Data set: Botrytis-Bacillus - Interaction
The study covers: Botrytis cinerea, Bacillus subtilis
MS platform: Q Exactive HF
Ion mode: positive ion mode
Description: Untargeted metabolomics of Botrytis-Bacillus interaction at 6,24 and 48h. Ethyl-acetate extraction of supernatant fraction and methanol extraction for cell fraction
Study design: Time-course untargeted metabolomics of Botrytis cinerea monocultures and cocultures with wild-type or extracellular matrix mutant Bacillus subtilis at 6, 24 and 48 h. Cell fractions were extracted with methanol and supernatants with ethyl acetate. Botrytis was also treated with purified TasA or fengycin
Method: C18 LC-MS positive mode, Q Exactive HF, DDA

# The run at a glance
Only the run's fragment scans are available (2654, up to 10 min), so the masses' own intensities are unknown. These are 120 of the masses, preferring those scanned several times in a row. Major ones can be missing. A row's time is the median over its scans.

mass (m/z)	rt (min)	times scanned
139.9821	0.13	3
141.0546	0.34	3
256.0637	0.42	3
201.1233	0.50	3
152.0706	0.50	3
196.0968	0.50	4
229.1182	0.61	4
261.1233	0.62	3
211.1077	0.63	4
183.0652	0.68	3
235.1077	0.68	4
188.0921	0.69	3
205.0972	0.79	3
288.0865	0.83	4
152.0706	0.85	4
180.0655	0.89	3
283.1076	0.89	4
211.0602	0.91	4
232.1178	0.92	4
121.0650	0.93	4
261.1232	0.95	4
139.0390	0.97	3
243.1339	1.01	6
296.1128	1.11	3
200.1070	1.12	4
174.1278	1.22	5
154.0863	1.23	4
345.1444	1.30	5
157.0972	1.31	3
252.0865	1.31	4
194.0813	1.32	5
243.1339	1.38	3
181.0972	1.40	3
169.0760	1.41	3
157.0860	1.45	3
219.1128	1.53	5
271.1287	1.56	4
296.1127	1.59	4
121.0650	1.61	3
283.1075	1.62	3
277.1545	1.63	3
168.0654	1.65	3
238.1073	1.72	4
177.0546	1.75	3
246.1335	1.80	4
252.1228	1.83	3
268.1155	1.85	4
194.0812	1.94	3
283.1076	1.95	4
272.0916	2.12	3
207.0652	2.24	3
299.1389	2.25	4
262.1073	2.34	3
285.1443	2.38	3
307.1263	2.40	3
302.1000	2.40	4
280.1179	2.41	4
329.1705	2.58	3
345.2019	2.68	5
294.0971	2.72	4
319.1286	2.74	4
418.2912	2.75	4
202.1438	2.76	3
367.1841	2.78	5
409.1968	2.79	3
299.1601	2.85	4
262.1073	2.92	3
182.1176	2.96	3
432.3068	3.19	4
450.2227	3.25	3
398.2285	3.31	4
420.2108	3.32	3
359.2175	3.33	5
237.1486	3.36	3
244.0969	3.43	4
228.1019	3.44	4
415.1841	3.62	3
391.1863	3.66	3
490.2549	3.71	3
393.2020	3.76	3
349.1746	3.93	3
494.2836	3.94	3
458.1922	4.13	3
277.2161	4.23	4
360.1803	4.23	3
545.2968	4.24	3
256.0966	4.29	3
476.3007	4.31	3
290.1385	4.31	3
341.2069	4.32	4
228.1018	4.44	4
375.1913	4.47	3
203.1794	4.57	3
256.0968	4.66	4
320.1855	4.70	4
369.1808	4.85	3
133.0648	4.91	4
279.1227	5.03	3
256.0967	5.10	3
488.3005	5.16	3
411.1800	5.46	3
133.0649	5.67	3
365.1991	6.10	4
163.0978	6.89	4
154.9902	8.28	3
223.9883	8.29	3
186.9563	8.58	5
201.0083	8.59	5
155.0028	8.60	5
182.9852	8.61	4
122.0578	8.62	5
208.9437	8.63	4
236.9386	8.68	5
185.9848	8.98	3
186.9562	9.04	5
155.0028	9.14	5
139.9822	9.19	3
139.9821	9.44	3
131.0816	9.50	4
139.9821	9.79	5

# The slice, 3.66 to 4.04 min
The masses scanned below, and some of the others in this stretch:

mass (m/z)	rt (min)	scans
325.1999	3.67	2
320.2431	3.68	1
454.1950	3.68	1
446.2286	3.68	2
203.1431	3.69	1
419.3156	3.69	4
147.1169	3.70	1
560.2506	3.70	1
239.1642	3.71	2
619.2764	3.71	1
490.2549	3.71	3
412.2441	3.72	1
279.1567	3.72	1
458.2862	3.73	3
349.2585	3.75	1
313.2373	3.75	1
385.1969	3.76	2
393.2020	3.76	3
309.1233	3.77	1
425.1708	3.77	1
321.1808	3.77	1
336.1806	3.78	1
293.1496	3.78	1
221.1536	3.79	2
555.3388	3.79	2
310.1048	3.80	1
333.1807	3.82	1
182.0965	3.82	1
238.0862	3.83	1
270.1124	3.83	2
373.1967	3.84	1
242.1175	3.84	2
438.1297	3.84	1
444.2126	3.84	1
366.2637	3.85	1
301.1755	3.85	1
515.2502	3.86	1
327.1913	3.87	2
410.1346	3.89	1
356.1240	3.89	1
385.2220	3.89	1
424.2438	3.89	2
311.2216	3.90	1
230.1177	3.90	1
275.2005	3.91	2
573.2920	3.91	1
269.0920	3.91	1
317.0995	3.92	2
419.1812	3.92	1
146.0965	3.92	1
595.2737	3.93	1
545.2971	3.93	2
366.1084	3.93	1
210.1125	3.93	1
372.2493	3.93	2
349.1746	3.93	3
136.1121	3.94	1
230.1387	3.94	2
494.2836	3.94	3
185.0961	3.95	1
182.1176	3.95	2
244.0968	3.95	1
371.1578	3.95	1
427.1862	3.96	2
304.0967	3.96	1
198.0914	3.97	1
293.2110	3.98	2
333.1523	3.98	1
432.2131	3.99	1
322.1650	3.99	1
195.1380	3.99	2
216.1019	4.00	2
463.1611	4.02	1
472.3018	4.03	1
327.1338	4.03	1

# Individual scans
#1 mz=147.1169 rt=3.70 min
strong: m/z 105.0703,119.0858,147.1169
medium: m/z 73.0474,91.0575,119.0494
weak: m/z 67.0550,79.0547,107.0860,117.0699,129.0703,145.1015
Composition C11H15+; not identified further.
Annotated peaks: m/z 67.0550 C5H7+ (C6H8 lost) | m/z 79.0547 C6H7+ (C5H8 lost) | m/z 105.0703 C8H9+ (C3H6 lost) | m/z 107.0860 C8H11+ (C3H4 lost) | m/z 117.0699 C9H9+ (C2H6 lost) | m/z 119.0858 C9H11+ (C2H4 lost) | m/z 147.1169 C11H15+ precursor

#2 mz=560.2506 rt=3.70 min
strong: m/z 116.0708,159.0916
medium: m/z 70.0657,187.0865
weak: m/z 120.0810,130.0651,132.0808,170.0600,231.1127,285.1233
Composition C30H34N5O6+; not identified further. Class: Carboxylic acids and derivatives.
Annotated peaks: m/z 70.0657 C4H8N+ | m/z 116.0708 C5H10NO2+ | m/z 120.0810 C8H10N+ | m/z 132.0808 C9H10N+ | m/z 159.0916 C10H11N2+ | m/z 170.0600 C11H8NO+ | m/z 187.0865 C11H11N2O+ | m/z 231.1127 C13H15N2O2+ | m/z 285.1233 C16H17N2O3+

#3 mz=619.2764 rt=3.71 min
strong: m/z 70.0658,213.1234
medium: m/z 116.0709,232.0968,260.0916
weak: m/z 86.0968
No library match. Candidate ion formulas, none certain: C33H39N4O8+, score 0.08. Fragments with one fitting formula: 116.0709 C5H10NO2+, 70.0658 C4H8N+. Often a marker: 70.0658 (proline immonium); isomers are possible.

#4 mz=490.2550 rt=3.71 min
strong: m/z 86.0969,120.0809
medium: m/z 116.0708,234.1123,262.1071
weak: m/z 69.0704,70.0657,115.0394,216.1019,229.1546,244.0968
Composition C25H36N3O7+; not identified further.
Annotated peaks: m/z 69.0704 C5H9+ | m/z 70.0657 C4H8N+ | m/z 86.0969 C5H12N+ | m/z 116.0708 C5H10NO2+ | m/z 120.0809 C8H10N+ | m/z 216.1019 C13H14NO2+ | m/z 229.1546 C11H21N2O3+ | m/z 234.1123 C13H16NO3+ | m/z 244.0968 C14H14NO3+ | m/z 262.1071 C14H16NO4+

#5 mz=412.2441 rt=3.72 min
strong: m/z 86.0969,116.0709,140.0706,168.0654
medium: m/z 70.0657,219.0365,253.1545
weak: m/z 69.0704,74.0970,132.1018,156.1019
C20H34N3O6+; most likely C20H33N3O6 as [M+H]+. No structure assigned.
Annotated peaks: m/z 69.0704 C5H9+ | m/z 70.0657 C4H8N+ | m/z 86.0969 C5H12N+ | m/z 116.0709 C5H10NO2+ | m/z 132.1018 C6H14NO2+ | m/z 140.0706 C7H10NO2+ | m/z 156.1019 C8H14NO2+ | m/z 168.0654 C8H10NO3+ | m/z 253.1545 C13H21N2O3+

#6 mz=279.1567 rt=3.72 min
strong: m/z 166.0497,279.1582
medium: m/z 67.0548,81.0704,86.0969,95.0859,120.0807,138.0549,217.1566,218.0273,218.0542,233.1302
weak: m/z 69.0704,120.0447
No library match. No confident formula. Fragments with one fitting formula: 120.0807 C8H10N+, 95.0859 C7H11+, 86.0969 C5H12N+, 81.0704 C6H9+, 69.0704 C5H9+, 67.0548 C5H7+. Often a marker: 120.0807 (phenylalanine immonium), 86.0969 (leucine or isoleucine immonium); isomers are possible.

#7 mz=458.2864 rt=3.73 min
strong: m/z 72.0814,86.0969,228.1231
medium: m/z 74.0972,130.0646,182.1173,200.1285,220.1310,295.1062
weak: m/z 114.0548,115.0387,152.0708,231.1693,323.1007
C22H40N3O7+; most likely C22H39N3O7 as [M+H]+. No structure assigned. Class: Carboxylic acids and derivatives.
Annotated peaks: m/z 72.0814 C4H10N+ | m/z 74.0972 C4H12N+ | m/z 86.0969 C5H12N+ | m/z 114.0548 C5H8NO2+ | m/z 115.0387 C5H7O3+ | m/z 130.0646 C9H8N+ | m/z 152.0708 C8H10NO2+ | m/z 182.1173 C10H16NO2+ | m/z 200.1285 C10H18NO3+ | m/z 228.1231 C11H18NO4+

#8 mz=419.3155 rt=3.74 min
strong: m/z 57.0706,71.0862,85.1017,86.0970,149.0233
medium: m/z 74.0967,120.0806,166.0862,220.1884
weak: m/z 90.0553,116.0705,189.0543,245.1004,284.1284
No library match. No confident formula. Fragments with one fitting formula: 120.0806 C8H10N+, 116.0705 C5H10NO2+, 90.0553 C3H8NO2+, 86.0970 C5H12N+, 85.1017 C6H13+, 74.0967 C4H12N+, 71.0862 C5H11+. Often a marker: 86.0970 (leucine or isoleucine immonium); isomers are possible.

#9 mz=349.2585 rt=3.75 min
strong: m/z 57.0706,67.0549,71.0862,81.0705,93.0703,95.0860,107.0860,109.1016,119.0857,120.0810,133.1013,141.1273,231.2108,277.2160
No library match. No confident formula. Fragments with one fitting formula: 141.1273 C9H17O+, 133.1013 C10H13+, 120.0810 C8H10N+, 119.0857 C9H11+, 109.1016 C8H13+, 107.0860 C8H11+, 95.0860 C7H11+, 93.0703 C7H9+, 81.0705 C6H9+. Often a marker: 120.0810 (phenylalanine immonium); isomers are possible.

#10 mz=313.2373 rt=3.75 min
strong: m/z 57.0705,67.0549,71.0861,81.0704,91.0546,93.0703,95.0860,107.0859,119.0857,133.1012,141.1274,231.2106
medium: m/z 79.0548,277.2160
Composition C18H33O4+; not identified further.
Annotated peaks: m/z 57.0705 C4H9+ | m/z 67.0549 C5H7+ | m/z 71.0861 C5H11+ | m/z 79.0548 C6H7+ | m/z 81.0704 C6H9+ | m/z 91.0546 C7H7+ | m/z 93.0703 C7H9+ | m/z 95.0860 C7H11+ | m/z 107.0859 C8H11+ | m/z 119.0857 C9H11+ | m/z 133.1012 C10H13+ | m/z 141.1274 C9H17O+ | m/z 231.2106 C17H27+ | m/z 277.2160 C18H29O2+ (2 H2O lost)

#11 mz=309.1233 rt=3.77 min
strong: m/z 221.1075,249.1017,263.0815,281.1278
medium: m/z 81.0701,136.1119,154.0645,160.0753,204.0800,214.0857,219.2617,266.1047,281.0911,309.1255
C18H17N2O3+; most likely C18H16N2O3 as [M+H]+. No structure assigned.
Annotated peaks: m/z 81.0701 C6H9+ | m/z 154.0645 C11H8N+ | m/z 160.0753 C10H10NO+ | m/z 214.0857 C13H12NO2+ (C5H5NO lost) | m/z 221.1075 C15H13N2+ (C3H4O3 lost) | m/z 249.1017 C16H13N2O+ (C2H4O2 lost) | m/z 263.0815 C16H11N2O2+ (C2H6O lost) | m/z 266.1047 C16H14N2O2+• | m/z 309.1255 C18H17N2O3+ precursor

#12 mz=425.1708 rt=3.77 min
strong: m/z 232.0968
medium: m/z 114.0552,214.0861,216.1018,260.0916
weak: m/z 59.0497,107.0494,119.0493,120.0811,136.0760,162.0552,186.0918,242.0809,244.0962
C23H25N2O6+; most likely C23H24N2O6 as [M+H]+. No structure assigned. Class: Carboxylic acids and derivatives.
Annotated peaks: m/z 59.0497 C3H7O+ | m/z 114.0552 C5H8NO2+ | m/z 119.0493 C8H7O+ | m/z 120.0811 C8H10N+ | m/z 136.0760 C8H10NO+ | m/z 214.0861 C13H12NO2+ | m/z 216.1018 C13H14NO2+ | m/z 232.0968 C13H14NO3+ | m/z 242.0809 C14H12NO3+ | m/z 260.0916 C14H14NO4+

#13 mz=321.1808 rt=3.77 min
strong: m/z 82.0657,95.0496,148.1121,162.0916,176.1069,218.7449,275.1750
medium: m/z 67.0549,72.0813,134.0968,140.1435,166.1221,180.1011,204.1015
C17H25N2O4+; most likely C17H24N2O4 as [M+H]+. No structure assigned. Class: Carboxylic acids and derivatives.
Annotated peaks: m/z 67.0549 C5H7+ | m/z 72.0813 C4H10N+ | m/z 82.0657 C5H8N+ | m/z 95.0496 C6H7O+ | m/z 134.0968 C9H12N+ | m/z 140.1435 C9H18N+ | m/z 148.1121 C10H14N+ | m/z 162.0916 C10H12NO+ | m/z 166.1221 C10H16NO+ | m/z 176.1069 C11H14NO+ | m/z 204.1015 C12H14NO2+ | m/z 275.1750 C16H23N2O2+ (CH2O2 lost)

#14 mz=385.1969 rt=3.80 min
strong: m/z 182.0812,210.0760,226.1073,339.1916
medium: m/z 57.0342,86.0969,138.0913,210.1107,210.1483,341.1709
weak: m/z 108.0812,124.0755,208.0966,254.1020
C18H29N2O7+; most likely C18H28N2O7 as [M+H]+. No structure assigned. Class: Carboxylic acids and derivatives.
Annotated peaks: m/z 57.0342 C3H5O+ | m/z 86.0969 C5H12N+ | m/z 108.0812 C7H10N+ | m/z 124.0755 C7H10NO+ | m/z 138.0913 C8H12NO+ | m/z 182.0812 C9H12NO3+ | m/z 208.0966 C11H14NO3+ | m/z 210.0760 C10H12NO4+ | m/z 210.1483 C12H20NO2+ | m/z 226.1073 C11H16NO4+ | m/z 254.1020 C12H16NO5+ | m/z 339.1916 C17H27N2O5+ (CH2O2 lost) | m/z 341.1709 C16H25N2O6+ (C2H4O lost)

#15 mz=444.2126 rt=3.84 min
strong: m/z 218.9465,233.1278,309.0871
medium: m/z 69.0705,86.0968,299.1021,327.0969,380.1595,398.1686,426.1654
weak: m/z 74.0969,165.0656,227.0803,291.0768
Composition C23H30N3O6+; not identified further. This ion alone may not settle the call. Much of the strong signal is not assigned to this ion.

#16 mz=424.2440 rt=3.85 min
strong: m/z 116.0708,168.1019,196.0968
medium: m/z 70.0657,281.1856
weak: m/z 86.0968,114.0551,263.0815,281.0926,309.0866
C21H34N3O6+; most likely C21H33N3O6 as [M+H]+. No structure assigned.
Annotated peaks: m/z 70.0657 C4H8N+ | m/z 86.0968 C5H12N+ | m/z 114.0551 C5H8NO2+ | m/z 116.0708 C5H10NO2+ | m/z 168.1019 C9H14NO2+ | m/z 196.0968 C10H14NO3+ | m/z 281.1856 C15H25N2O3+

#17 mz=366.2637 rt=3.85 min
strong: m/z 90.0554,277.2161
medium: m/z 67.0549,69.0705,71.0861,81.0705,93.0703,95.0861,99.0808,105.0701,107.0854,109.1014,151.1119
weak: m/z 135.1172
A weak lead: FA 18:3;O amide of alanine, C21H35NO4, [M+H]+.
Annotated peaks: m/z 67.0549 C5H7+ | m/z 69.0705 C5H9+ | m/z 71.0861 C5H11+ | m/z 81.0705 C6H9+ | m/z 90.0554 C3H8NO2+ | m/z 93.0703 C7H9+ | m/z 95.0861 C7H11+ | m/z 99.0808 C6H11O+ | m/z 105.0701 C8H9+ | m/z 107.0854 C8H11+ | m/z 109.1014 C8H13+ | m/z 135.1172 C10H15+ | m/z 151.1119 C10H15O+ | m/z 277.2161 C18H29O2+ (C3H7NO2 lost)

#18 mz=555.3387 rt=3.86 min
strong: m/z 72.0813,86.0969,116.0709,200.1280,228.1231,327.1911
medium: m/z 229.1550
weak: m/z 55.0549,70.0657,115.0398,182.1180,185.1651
C27H47N4O8+; most likely C27H46N4O8 as [M+H]+. No structure assigned. Class: Carboxylic acids and derivatives.
Annotated peaks: m/z 55.0549 C4H7+ | m/z 70.0657 C4H8N+ | m/z 72.0813 C4H10N+ | m/z 86.0969 C5H12N+ | m/z 116.0709 C5H10NO2+ | m/z 182.1180 C10H16NO2+ | m/z 200.1280 C10H18NO3+ | m/z 228.1231 C11H18NO4+ | m/z 229.1550 C11H21N2O3+ | m/z 327.1911 C16H27N2O5+

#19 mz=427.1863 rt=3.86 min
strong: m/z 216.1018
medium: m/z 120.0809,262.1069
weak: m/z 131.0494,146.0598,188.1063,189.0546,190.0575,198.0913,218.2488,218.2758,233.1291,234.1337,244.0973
C23H27N2O6+; most likely C23H26N2O6 as [M+H]+. No structure assigned. Class: Carboxylic acids and derivatives.
Annotated peaks: m/z 120.0809 C8H10N+ | m/z 131.0494 C9H7O+ | m/z 146.0598 C9H8NO+ | m/z 189.0546 C11H9O3+ | m/z 198.0913 C13H12NO+ | m/z 216.1018 C13H14NO2+ | m/z 233.1291 C13H17N2O2+ | m/z 234.1337 C10H20NO5+ | m/z 244.0973 C14H14NO3+ | m/z 262.1069 C14H16NO4+
Candidates for C23H26N2O6 [M+H]+, with the chance of each: O=C(CCCC(=O)NC(Cc1ccccc1)C(=O)O)NC(Cc1ccccc1)C(=O)O (in silico), p=0.12 | none of these, p=0.88

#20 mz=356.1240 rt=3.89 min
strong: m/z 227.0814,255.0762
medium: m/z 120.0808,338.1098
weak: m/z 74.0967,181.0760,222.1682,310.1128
C18H18N3O5+; most likely C18H17N3O5 as [M+H]+. No structure assigned.
Annotated peaks: m/z 120.0808 C8H10N+ | m/z 181.0760 C12H9N2+ | m/z 227.0814 C13H11N2O2+ | m/z 255.0762 C14H11N2O3+
Candidates for C18H17N3O5 [M+H]+, with the chance of each: CC(=O)c1nc(C(=O)NC(C(=O)O)C(C)O)cc2c1[nH]c1ccccc12 (in silico), p=0.21 | none of these, p=0.79

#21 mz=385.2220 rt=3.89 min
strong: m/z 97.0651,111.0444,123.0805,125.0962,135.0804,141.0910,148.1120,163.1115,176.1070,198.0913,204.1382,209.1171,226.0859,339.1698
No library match. No confident formula. Fragments with one fitting formula: 148.1120 C10H14N+, 141.0910 C8H13O2+, 135.0804 C9H11O+, 125.0962 C8H13O+, 123.0805 C8H11O+, 111.0444 C6H7O2+, 97.0651 C6H9O+.

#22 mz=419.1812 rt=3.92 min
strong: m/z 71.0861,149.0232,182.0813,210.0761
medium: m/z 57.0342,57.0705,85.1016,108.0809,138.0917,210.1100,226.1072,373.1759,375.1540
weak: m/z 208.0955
Ion formula probably C21H27N2O7+. The call may need more than this one scan.
Annotated peaks: m/z 57.0342 C3H5O+ | m/z 57.0705 C4H9+ | m/z 71.0861 C5H11+ | m/z 85.1016 C6H13+ | m/z 108.0809 C7H10N+ | m/z 138.0917 C8H12NO+ | m/z 149.0232 C8H5O3+ | m/z 182.0813 C9H12NO3+ | m/z 210.0761 C10H12NO4+ | m/z 226.1072 C11H16NO4+ | m/z 373.1759 C20H25N2O5+ (CH2O2 lost)

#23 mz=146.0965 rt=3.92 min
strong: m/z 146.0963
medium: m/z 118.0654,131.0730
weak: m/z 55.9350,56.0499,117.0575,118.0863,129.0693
Composition C10H12N+; not identified further. May be an in-source fragment.
Annotated peaks: m/z 56.0499 C3H6N+ (C7H6 lost) | m/z 117.0575 C8H7N+• | m/z 118.0654 C8H8N+ (C2H4 lost) | m/z 129.0693 C10H9+ (NH3 lost) | m/z 131.0730 C9H9N+• | m/z 146.0963 C10H12N+ precursor

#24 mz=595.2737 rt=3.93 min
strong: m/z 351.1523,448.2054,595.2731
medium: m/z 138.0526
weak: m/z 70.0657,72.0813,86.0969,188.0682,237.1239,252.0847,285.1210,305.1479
C29H40N4NaO8+; most likely C29H40N4O8 as [M+Na]+. No structure assigned. Class: Carboxylic acids and derivatives.
Annotated peaks: m/z 70.0657 C4H8N+ | m/z 72.0813 C4H10N+ | m/z 86.0969 C5H12N+ | m/z 138.0526 C5H9NNaO2+ | m/z 188.0682 C9H11NNaO2+ | m/z 252.0847 C10H15NNaO5+ | m/z 285.1210 C14H18N2NaO3+ | m/z 305.1479 C14H22N2NaO4+ | m/z 448.2054 C20H31N3NaO7+ | m/z 595.2731 C29H40N4NaO8+ precursor

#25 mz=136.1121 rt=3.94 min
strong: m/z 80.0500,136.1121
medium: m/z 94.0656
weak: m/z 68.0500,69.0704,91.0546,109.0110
Composition C9H14N+; not identified further.
Annotated peaks: m/z 68.0500 C4H6N+ (C5H8 lost) | m/z 69.0704 C5H9+ (C4H5N lost) | m/z 80.0500 C5H6N+ (C4H8 lost) | m/z 91.0546 C7H7+ (C2H7N lost) | m/z 94.0656 C6H8N+ (C3H6 lost) | m/z 136.1121 C9H14N+ precursor

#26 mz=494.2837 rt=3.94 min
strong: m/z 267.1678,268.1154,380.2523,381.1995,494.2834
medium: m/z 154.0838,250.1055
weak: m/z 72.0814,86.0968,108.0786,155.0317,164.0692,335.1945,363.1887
C23H41N3NaO7+; most likely C23H41N3O7 as [M+Na]+. No structure assigned. Class: Carboxylic acids and derivatives.
Annotated peaks: m/z 72.0814 C4H10N+ | m/z 86.0968 C5H12N+ | m/z 108.0786 C5H11NNa+ | m/z 154.0838 C6H13NNaO2+ | m/z 155.0317 C5H8NaO4+ | m/z 164.0692 C7H11NNaO2+ | m/z 250.1055 C11H17NNaO4+ | m/z 267.1678 C12H24N2NaO3+ | m/z 335.1945 C16H28N2NaO4+ | m/z 363.1887 C17H28N2NaO5+ | m/z 380.2523 C18H35N3NaO4+ | m/z 381.1995 C17H30N2NaO6+ | m/z 494.2834 C23H41N3NaO7+ precursor

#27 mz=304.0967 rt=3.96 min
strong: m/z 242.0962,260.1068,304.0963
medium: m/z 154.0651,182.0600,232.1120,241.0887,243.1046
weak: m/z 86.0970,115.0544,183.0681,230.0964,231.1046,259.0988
Composition C19H14NO3+; not identified further.
Annotated peaks: m/z 115.0544 C9H7+ | m/z 154.0651 C11H8N+ | m/z 182.0600 C12H8NO+ | m/z 230.0964 C17H12N+ (C2H2O3 lost) | m/z 232.1120 C17H14N+ (C2O3 lost) | m/z 241.0887 C18H11N+• | m/z 242.0962 C18H12N+ (CH2O3 lost) | m/z 243.1046 C18H13N+• | m/z 260.1068 C18H14NO+ (CO2 lost) | m/z 304.0963 C19H14NO3+ precursor

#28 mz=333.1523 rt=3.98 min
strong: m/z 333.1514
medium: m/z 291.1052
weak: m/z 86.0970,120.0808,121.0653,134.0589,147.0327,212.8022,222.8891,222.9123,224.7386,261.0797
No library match. No confident formula. Precursor loses C3H6 to 291.1052. Fragments with one fitting formula: 121.0653 C8H9O+, 120.0808 C8H10N+, 86.0970 C5H12N+. Often a marker: 120.0808 (phenylalanine immonium), 86.0970 (leucine or isoleucine immonium); isomers are possible.

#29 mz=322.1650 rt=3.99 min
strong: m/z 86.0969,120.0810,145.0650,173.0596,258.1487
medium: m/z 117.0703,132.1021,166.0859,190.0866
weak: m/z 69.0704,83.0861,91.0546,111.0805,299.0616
C17H24NO5+; most likely C17H23NO5 as [M+H]+. No structure assigned. Class: Carboxylic acids and derivatives.
Annotated peaks: m/z 69.0704 C5H9+ | m/z 83.0861 C6H11+ | m/z 86.0969 C5H12N+ | m/z 91.0546 C7H7+ | m/z 111.0805 C7H11O+ | m/z 117.0703 C9H9+ | m/z 120.0810 C8H10N+ | m/z 132.1021 C6H14NO2+ | m/z 145.0650 C10H9O+ | m/z 166.0859 C9H12NO2+ | m/z 173.0596 C11H9O2+ | m/z 190.0866 C11H12NO2+ | m/z 258.1487 C16H20NO2+ (CH2O2 + H2O lost)
Candidates for C17H23NO5 [M+H]+, with the chance of each: CCC(C)C(NC(=O)CC(Cc1ccccc1)C(=O)O)C(=O)O (in silico), p=0.12 | CCC(C)C(NC(=O)C(CC(=O)O)Cc1ccccc1)C(=O)O (in silico), p=0.06 | none of these, p=0.82

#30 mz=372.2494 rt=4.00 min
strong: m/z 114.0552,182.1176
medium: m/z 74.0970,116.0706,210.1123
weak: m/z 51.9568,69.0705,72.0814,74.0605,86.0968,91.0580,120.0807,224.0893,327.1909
Ion formula probably C18H34N3O5+.
Annotated peaks: m/z 69.0705 C5H9+ | m/z 72.0814 C4H10N+ | m/z 74.0970 C4H12N+ | m/z 86.0968 C5H12N+ | m/z 114.0552 C5H8NO2+ | m/z 116.0706 C5H10NO2+ | m/z 182.1176 C10H16NO2+ | m/z 210.1123 C11H16NO3+

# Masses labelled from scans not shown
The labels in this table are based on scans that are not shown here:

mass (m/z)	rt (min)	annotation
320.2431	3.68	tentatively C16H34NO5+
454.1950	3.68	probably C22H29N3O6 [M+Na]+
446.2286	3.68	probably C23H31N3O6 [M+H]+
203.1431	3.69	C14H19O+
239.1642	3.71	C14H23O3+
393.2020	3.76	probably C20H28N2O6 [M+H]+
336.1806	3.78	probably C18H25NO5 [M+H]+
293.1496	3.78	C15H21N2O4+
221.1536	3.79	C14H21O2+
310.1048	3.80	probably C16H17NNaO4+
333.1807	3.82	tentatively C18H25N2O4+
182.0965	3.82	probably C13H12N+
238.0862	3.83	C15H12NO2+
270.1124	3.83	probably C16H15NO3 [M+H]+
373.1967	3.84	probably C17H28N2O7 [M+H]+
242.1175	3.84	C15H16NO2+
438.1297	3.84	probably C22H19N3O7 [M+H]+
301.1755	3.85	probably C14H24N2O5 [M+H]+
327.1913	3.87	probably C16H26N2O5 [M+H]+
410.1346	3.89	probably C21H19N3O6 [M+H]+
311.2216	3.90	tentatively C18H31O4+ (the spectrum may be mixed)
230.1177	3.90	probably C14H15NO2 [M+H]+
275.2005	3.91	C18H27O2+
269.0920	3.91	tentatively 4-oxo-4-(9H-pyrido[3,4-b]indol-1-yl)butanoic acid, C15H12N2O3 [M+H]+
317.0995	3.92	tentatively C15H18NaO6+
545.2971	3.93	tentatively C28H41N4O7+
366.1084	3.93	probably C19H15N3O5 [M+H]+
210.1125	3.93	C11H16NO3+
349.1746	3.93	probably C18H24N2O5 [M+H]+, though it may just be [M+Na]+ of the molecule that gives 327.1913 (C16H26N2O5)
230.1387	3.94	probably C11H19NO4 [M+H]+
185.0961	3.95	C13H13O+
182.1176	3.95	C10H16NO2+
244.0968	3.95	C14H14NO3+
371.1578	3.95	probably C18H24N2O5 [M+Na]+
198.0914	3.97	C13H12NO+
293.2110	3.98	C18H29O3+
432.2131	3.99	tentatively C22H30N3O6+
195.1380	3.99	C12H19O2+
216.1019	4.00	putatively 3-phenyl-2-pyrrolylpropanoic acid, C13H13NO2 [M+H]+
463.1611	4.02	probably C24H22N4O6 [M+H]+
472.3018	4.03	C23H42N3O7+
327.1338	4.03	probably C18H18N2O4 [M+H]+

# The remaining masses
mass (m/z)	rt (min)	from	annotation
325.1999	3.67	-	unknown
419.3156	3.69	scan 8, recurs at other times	unknown (perhaps background, or a peak's tail)
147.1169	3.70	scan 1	C11H15+
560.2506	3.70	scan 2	C30H34N5O6+
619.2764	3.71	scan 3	unknown
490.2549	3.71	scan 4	C25H36N3O7+
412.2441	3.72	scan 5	probably C20H33N3O6 [M+H]+
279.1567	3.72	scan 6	unknown
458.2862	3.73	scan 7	probably C22H39N3O7 [M+H]+
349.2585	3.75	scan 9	unknown
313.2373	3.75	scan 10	C18H33O4+
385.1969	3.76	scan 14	probably C18H28N2O7 [M+H]+
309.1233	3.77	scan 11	probably C18H16N2O3 [M+H]+
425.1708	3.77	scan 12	probably C23H24N2O6 [M+H]+
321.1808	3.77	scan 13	probably C17H24N2O4 [M+H]+
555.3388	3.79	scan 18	probably C27H46N4O8 [M+H]+
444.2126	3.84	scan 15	probably C23H30N3O6+ (the spectrum may be mixed)
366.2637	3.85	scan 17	tentatively FA 18:3;O amide of alanine, C21H35NO4 [M+H]+
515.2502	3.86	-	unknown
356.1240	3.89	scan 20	probably C18H17N3O5 [M+H]+
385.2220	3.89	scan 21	unknown
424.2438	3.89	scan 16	probably C21H33N3O6 [M+H]+
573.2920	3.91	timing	probably [M+H]+ of the molecule that gives 595.2737 (C29H40N4O8)
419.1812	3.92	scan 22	tentatively C21H27N2O7+
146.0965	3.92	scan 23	C10H12N+
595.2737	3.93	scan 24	probably C29H40N4O8 [M+Na]+
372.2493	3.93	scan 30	tentatively C18H34N3O5+
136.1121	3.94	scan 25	C9H14N+
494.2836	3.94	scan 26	probably C23H41N3O7 [M+Na]+
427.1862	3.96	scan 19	probably C23H26N2O6 [M+H]+
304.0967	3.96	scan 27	C19H14NO3+
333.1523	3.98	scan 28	unknown
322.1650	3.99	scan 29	probably C17H23NO5 [M+H]+

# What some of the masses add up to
- At 3.93 min, 2 masses probably come from one molecule, C29H40N4O8: 595.2737 [M+Na]+ and 573.2920 [M+H]+.